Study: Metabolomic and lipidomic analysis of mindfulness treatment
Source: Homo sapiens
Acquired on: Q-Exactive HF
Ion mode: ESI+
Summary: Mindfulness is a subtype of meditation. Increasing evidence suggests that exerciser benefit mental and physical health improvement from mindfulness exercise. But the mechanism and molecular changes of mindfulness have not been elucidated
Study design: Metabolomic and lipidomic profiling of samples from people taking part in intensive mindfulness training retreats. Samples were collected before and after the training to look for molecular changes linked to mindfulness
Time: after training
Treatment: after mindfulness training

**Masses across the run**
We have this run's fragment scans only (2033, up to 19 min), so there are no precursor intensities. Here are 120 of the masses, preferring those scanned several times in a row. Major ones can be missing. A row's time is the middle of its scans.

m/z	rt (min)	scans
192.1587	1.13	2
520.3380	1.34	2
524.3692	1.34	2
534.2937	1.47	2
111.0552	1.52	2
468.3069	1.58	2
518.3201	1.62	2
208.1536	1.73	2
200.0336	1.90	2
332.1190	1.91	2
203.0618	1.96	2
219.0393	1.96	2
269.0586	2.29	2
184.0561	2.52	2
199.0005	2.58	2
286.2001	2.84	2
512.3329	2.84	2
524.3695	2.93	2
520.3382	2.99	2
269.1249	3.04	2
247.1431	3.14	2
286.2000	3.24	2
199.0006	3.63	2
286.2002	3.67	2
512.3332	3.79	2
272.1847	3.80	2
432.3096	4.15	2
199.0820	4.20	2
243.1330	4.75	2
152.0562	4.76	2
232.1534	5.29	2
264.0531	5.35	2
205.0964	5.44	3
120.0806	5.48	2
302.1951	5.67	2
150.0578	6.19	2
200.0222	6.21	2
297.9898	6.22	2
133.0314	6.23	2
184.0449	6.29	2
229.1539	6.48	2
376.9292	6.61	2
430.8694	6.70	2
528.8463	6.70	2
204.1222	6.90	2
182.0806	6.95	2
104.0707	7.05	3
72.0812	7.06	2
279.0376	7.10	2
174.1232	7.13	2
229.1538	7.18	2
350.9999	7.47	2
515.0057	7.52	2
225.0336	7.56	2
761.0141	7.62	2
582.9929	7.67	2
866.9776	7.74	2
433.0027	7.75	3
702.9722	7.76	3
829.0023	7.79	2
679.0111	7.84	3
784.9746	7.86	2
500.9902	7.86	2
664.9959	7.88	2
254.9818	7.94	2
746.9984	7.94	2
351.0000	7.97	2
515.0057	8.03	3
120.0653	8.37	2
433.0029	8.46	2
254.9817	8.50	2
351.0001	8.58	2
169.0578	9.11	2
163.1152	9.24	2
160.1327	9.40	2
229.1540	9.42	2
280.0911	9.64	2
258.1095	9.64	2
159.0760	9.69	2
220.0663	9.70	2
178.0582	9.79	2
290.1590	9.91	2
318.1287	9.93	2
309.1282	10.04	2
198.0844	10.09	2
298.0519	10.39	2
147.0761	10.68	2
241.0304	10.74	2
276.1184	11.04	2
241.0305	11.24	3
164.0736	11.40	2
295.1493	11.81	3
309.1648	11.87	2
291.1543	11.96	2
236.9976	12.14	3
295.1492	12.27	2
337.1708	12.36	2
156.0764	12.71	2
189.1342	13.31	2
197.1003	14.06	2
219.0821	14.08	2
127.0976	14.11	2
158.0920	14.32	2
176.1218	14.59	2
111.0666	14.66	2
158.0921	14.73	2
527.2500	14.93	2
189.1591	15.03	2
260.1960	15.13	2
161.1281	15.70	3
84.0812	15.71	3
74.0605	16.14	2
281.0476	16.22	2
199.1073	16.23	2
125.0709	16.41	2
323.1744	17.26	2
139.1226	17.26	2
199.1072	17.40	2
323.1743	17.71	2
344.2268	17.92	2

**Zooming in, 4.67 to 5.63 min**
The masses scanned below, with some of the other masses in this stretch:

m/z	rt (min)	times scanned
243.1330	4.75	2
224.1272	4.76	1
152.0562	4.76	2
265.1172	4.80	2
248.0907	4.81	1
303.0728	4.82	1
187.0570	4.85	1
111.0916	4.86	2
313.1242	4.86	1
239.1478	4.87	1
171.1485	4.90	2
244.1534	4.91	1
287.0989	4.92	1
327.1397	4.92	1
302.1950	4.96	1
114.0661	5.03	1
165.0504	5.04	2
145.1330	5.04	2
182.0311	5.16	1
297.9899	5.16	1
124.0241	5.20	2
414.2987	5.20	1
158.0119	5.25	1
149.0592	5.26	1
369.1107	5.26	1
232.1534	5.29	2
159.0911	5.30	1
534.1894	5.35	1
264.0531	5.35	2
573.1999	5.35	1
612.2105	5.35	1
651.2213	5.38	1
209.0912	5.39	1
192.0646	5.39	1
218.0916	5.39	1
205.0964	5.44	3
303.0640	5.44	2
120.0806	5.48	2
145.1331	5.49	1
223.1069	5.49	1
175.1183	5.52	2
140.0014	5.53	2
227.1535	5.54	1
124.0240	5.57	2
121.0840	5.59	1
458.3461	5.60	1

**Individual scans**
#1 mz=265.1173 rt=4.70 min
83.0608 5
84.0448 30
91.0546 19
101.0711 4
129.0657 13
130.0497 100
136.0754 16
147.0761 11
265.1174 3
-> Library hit: Phenylacetylglutamine; C13H16N2O4; [M+H]+; N=C(O)CCC(N=C(O)Cc1ccccc1)C(=O)O. Class: Organic acids and derivatives > Carboxylic acids and derivatives.
Annotated peaks:
- 83.0608 = C4H7N2+
- 84.0448 = C4H6NO+
- 91.0546 = C7H7+ benzyl/tropylium
- 101.0711 = C4H9N2O+
- 129.0657 = C5H9N2O2+
- 130.0497 = C5H8NO3+
- 136.0754 = C8H10NO+
- 147.0761 = C5H11N2O3+
- 265.1174 = C13H17N2O4+ precursor

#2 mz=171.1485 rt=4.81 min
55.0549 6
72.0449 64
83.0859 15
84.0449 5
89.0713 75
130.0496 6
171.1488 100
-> Likely formula C9H18N2O ([M+H]+, ion C9H19N2O+). Confidence 0.90.
Annotated peaks:
- 55.0549 = C4H7+
- 72.0449 = C3H6NO+
- 83.0859 = C6H11+
- 84.0449 = C4H6NO+
- 89.0713 = C3H9N2O+
- 171.1488 = C9H19N2O+ precursor
Structure candidates for C9H18N2O [M+H]+, most likely first:
- 3-Cyclohexyl-1,1-dimethylurea, CN(C)C(=O)NC1CCCCC1 (0.28)
- something else (0.72)

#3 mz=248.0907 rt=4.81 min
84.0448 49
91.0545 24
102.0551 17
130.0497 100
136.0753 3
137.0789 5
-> Tentatively N-Phenylacetylglutamic acid, O=C(O)CCC(NC(=O)Cc1ccccc1)C(=O)O or a related isomer (C13H15NO5, [M+H-H2O]+). Confidence 0.62. Likely class: Carboxylic acids and derivatives.
Annotated peaks:
- 84.0448 = C4H6NO+
- 91.0545 = C7H7+
- 102.0551 = C4H8NO2+
- 130.0497 = C5H8NO3+
Structure candidates for C13H15NO5 [M+H-H2O]+, most likely first:
- N-Phenylacetylglutamic acid, O=C(O)CCC(NC(=O)Cc1ccccc1)C(=O)O (0.44)
- something else (0.56)

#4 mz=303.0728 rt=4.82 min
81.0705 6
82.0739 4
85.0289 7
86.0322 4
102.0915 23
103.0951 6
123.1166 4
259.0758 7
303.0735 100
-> Elutes with scan 1, and the two masses fit one molecule, C13H16N2O4, as [M+H]+ there and [M+K]+ here. Tentatively Phenylacetylglutamine, NC(=O)CCC(NC(=O)Cc1ccccc1)C(=O)O (C13H16N2O4, [M+K]+). This ion alone may not settle the call. Confidence 0.55.
Annotated peaks:
- 81.0705 = C6H9+
- 85.0289 = C4H5O2+
- 102.0915 = C5H12NO+
- 123.1166 = C9H15+
- 303.0735 = C13H16KN2O4+ precursor

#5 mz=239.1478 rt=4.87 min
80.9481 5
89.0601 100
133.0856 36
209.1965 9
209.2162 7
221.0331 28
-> Tentatively pentaethylene glycol, OCCOCCOCCOCCOCCO (C10H22O6, [M+H]+). Confidence 0.66.
Annotated peaks:
- 89.0601 = C4H9O2+
- 133.0856 = C6H13O3+
Structure candidates for C10H22O6 [M+H]+, most likely first:
- pentaethylene glycol, OCCOCCOCCOCCOCCO (0.66)
- something else (0.34)

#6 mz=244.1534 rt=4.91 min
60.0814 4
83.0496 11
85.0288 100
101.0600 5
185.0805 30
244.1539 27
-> [M]+ of CAR 5:1, C12H22NO4; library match, given at the level the spectrum supports. (acylcarnitine).
Annotated peaks:
- 60.0814 = C3H10N+
- 83.0496 = C5H7O+
- 85.0288 = C4H5O2+
- 101.0600 = C5H9O2+
- 185.0805 = C9H13O4+
- 244.1539 = C12H22NO4+ precursor

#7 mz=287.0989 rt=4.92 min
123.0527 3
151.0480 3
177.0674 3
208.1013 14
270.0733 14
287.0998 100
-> Composition C13H16N2NaO4+; not identified further. Confidence 1.00. Likely class: Carboxylic acids and derivatives.
Annotated peaks:
- 123.0527 = C4H8N2NaO+
- 151.0480 = C5H8N2NaO2+
- 270.0733 = C13H13NNaO4+
- 287.0998 = C13H16N2NaO4+ precursor

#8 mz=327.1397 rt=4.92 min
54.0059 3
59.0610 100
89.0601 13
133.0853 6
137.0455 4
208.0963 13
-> By mass alone: 89.0601 C4H9O2+, 59.0610 C2H7N2+. Formula candidates: C12H19N6O5+ 0.09.

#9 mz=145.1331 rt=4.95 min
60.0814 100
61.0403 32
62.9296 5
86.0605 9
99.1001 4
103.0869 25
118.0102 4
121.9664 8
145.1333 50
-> Tentatively 1,3-Dipropan-2-ylurea, CC(C)NC(=O)NC(C)C or a related isomer (C7H16N2O, [M+H]+). Confidence 0.63. Likely class: Organic carbonic acids and derivatives.
Annotated peaks:
- 60.0814 = C3H10N+
- 86.0605 = C4H8NO+
- 103.0869 = C4H11N2O+
- 145.1333 = C7H17N2O+ precursor
Structure candidates for C7H16N2O [M+H]+, most likely first:
- 1,3-Dipropan-2-ylurea, CC(C)NC(=O)NC(C)C (0.40)
- something else (0.60)

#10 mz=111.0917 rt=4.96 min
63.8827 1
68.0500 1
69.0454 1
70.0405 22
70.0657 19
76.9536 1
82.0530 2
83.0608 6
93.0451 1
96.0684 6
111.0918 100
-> Tentative composition C6H11N2+. Confidence 0.80.
Annotated peaks:
- 68.0500 = C4H6N+
- 69.0454 = C3H5N2+
- 70.0657 = C4H8N+
- 83.0608 = C4H7N2+
- 111.0918 = C6H11N2+ precursor

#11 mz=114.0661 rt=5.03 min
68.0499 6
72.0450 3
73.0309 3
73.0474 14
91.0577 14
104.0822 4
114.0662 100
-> By mass alone: 72.0450 C3H6NO+, 68.0499 C4H6N+.

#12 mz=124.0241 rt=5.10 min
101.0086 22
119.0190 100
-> Likely magnesium adduct ion: MgC4H6NO2+. A better scan would help confirm this. Confidence 0.89.

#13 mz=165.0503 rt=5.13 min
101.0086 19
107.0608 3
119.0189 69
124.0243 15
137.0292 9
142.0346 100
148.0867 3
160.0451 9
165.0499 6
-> Likely magnesium adduct ion: MgC6H9N2O2+. Confidence 0.94.

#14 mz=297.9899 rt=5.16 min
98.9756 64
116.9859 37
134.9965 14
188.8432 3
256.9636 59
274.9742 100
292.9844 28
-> Reads as inorganic or metal-containing ion. Confidence 0.80.

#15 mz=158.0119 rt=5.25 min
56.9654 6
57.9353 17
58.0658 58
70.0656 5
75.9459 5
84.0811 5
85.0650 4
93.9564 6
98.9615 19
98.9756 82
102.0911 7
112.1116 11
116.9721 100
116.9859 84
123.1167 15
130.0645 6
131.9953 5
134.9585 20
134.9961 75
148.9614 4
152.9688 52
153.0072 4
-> Reads as inorganic or metal-containing ion. Confidence 0.80.

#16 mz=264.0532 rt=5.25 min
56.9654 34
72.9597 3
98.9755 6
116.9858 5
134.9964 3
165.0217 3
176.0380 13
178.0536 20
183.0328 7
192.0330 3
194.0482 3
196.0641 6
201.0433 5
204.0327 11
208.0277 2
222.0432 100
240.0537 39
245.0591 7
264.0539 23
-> Likely calcium adduct ion: CaC11H14NO4+. Confidence 0.88.

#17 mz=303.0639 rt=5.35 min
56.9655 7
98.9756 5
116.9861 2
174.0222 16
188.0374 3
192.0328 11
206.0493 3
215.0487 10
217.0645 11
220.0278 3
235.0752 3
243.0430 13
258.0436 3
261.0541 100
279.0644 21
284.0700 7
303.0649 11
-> Likely calcium adduct ion: CaC13H15N2O4+. Confidence 0.72.

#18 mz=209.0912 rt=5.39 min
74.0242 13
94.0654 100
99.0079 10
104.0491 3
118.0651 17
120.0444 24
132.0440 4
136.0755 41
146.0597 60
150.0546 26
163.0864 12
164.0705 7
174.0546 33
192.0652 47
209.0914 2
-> Neutral formula C10H12N2O3 ([M+H]+); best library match Kynurenine, SMILES Nc1ccccc1C(=O)CC(N)C(=O)O. (Organic oxygen compounds > Organooxygen compounds).
Annotated peaks:
- 74.0242 = C2H4NO2+
- 94.0654 = C6H8N+
- 99.0079 = C4H3O3+
- 104.0491 = C7H6N+
- 118.0651 = C8H8N+
- 120.0444 = C7H6NO+
- 132.0440 = C8H6NO+
- 136.0755 = C8H10NO+
- 146.0597 = C9H8NO+
- 150.0546 = C8H8NO2+
- 163.0864 = C9H11N2O+
- 164.0705 = C9H10NO2+
- 174.0546 = C10H8NO2+
- 192.0652 = C10H10NO3+
- 209.0914 = C10H13N2O3+ precursor

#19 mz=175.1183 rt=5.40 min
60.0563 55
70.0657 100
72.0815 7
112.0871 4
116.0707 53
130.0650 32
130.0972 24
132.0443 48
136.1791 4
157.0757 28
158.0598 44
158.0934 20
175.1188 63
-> [M+H]+ of C6H14N4O2, probably Arginine, NC(N)=NCCCC(N)C(=O)O. Confidence 0.86. Likely class: Carboxylic acids and derivatives.
Annotated peaks:
- 70.0657 = C4H8N+
- 72.0815 = C4H10N+
- 116.0707 = C5H10NO2+
- 130.0972 = C5H12N3O+
- 158.0934 = C6H12N3O2+
- 175.1188 = C6H15N4O2+ precursor
Structure candidates for C6H14N4O2 [M+H]+, most likely first:
- Arginine, NC(N)=NCCCC(N)C(=O)O (0.86)
- something else (0.14)

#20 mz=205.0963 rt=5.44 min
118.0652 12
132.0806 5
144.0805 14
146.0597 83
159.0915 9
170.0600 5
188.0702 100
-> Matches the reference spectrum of Tryptophan. Formula C11H12N2O2, ion [M+H]+, structure NC(Cc1c[nH]c2ccccc12)C(=O)O. Ambiguous: O=C(O)CNCc1c[nH]c2ccccc12 fits too. Class: Organoheterocyclic compounds > Indoles and derivatives.
Annotated peaks:
- 118.0652 = C8H8N+
- 132.0806 = C9H10N+
- 144.0805 = C10H10N+
- 146.0597 = C9H8NO+
- 159.0915 = C10H11N2+
- 170.0600 = C11H8NO+
- 188.0702 = C11H10NO2+

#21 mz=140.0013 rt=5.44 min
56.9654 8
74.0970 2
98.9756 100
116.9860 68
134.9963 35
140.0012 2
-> Reads as inorganic or metal-containing ion. Confidence 0.80.

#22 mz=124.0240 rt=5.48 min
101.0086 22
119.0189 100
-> Likely magnesium adduct ion: MgC4H6NO2+. Confidence 0.91.

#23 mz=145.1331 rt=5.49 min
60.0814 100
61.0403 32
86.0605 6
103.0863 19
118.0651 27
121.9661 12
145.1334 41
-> Tentatively 1,3-Dipropan-2-ylurea, CC(C)NC(=O)NC(C)C or a related isomer (C7H16N2O, [M+H]+). Confidence 0.62. Likely class: Organic carbonic acids and derivatives.
Annotated peaks:
- 60.0814 = C3H10N+
- 86.0605 = C4H8NO+
- 103.0863 = C4H11N2O+
- 145.1334 = C7H17N2O+ precursor
Structure candidates for C7H16N2O [M+H]+, most likely first:
- 1,3-Dipropan-2-ylurea, CC(C)NC(=O)NC(C)C (0.40)
- something else (0.60)

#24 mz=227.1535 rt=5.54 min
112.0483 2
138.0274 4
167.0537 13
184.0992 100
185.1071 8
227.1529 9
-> Tentatively N-Isopropyl-N-phenyl-p-phenylenediamine, CC(C)Nc1ccc(Nc2ccccc2)cc1 (C15H18N2, [M+H]+). Confidence 0.62. Likely class: Organonitrogen compounds.
Annotated peaks:
- 184.0992 = C12H12N2+•
- 185.1071 = C12H13N2+
- 227.1529 = C15H19N2+ precursor
Structure candidates for C15H18N2 [M+H]+, most likely first:
- N-Isopropyl-N-phenyl-p-phenylenediamine, CC(C)Nc1ccc(Nc2ccccc2)cc1 (0.62)
- something else (0.38)

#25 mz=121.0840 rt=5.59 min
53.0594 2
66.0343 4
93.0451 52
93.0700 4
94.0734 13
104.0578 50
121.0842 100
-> Tentative composition C8H10N+. The selected precursor is its M+1 isotope peak.

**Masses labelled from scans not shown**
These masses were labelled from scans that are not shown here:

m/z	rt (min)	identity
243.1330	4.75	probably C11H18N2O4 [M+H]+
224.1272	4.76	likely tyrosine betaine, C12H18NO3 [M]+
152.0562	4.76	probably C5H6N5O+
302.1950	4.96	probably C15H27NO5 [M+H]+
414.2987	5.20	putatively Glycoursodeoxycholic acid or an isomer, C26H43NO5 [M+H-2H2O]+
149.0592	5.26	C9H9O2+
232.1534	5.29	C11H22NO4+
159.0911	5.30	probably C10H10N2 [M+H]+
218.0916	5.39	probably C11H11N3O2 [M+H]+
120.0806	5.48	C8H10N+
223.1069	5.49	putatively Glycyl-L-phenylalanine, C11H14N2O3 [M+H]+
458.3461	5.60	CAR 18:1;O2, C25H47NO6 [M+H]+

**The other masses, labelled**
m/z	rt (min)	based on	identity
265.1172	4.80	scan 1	putatively Phenylacetylglutamine, C13H16N2O4 [M+H]+
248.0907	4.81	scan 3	tentatively N-Phenylacetylglutamic acid or an isomer, C13H15NO5 [M+H-H2O]+
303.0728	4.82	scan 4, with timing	probably [M+K]+ of the molecule that gives 265.1172 (putatively Phenylacetylglutamine)
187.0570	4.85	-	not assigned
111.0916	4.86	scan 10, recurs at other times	tentatively C6H11N2+ (perhaps background, or a peak's tail)
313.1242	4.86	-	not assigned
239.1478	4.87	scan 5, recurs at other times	tentatively pentaethylene glycol, C10H22O6 [M+H]+, usually a lab contaminant (perhaps background, or a peak's tail)
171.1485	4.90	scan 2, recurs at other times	probably C9H18N2O [M+H]+ (perhaps background, or a peak's tail)
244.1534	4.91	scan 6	putatively CAR 5:1, C12H22NO4 [M]+
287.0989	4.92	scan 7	C13H16N2NaO4+
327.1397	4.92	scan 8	not assigned
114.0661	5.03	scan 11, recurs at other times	not assigned (perhaps background, or a peak's tail)
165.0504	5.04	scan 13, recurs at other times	probably a magnesium adduct ion (perhaps background, or a peak's tail)
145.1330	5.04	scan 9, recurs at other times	tentatively 1,3-Dipropan-2-ylurea or an isomer, C7H16N2O [M+H]+, usually a lab contaminant (perhaps background, or a peak's tail)
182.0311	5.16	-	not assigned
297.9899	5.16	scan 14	probably an inorganic or metal-containing ion
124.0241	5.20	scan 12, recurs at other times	probably a magnesium adduct ion (perhaps background, or a peak's tail)
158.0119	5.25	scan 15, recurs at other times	probably an inorganic or metal-containing ion (perhaps background, or a peak's tail)
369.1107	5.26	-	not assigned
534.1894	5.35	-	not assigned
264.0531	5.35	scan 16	probably a calcium adduct ion
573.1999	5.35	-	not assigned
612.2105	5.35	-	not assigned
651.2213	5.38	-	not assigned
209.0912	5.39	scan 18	putatively Kynurenine, C10H12N2O3 [M+H]+
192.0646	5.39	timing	probably [M+H-NH3]+ of the molecule that gives 209.0912 (putatively Kynurenine)
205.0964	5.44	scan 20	putatively Tryptophan or an isomer, C11H12N2O2 [M+H]+
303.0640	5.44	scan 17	probably a calcium adduct ion
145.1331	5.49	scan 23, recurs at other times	tentatively 1,3-Dipropan-2-ylurea or an isomer, C7H16N2O [M+H]+, usually a lab contaminant (perhaps background, or a peak's tail)
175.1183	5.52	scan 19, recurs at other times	likely Arginine, C6H14N4O2 [M+H]+ (perhaps background, or a peak's tail)
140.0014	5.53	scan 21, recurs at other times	probably an inorganic or metal-containing ion (perhaps background, or a peak's tail)
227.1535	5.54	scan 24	tentatively N-Isopropyl-N-phenyl-p-phenylenediamine, C15H18N2 [M+H]+, usually a lab contaminant
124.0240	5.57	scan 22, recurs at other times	probably a magnesium adduct ion (perhaps background, or a peak's tail)
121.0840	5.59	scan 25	perhaps an isotope peak of C8H10N+

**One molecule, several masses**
- At 4.80 min, 2 masses probably come from one molecule, putatively Phenylacetylglutamine (C13H16N2O4): 265.1172 [M+H]+ and 303.0728 [M+K]+.
- At 5.39 min, 2 masses probably come from one molecule, putatively Kynurenine (C10H12N2O3): 209.0912 [M+H]+ and 192.0646 [M+H-NH3]+.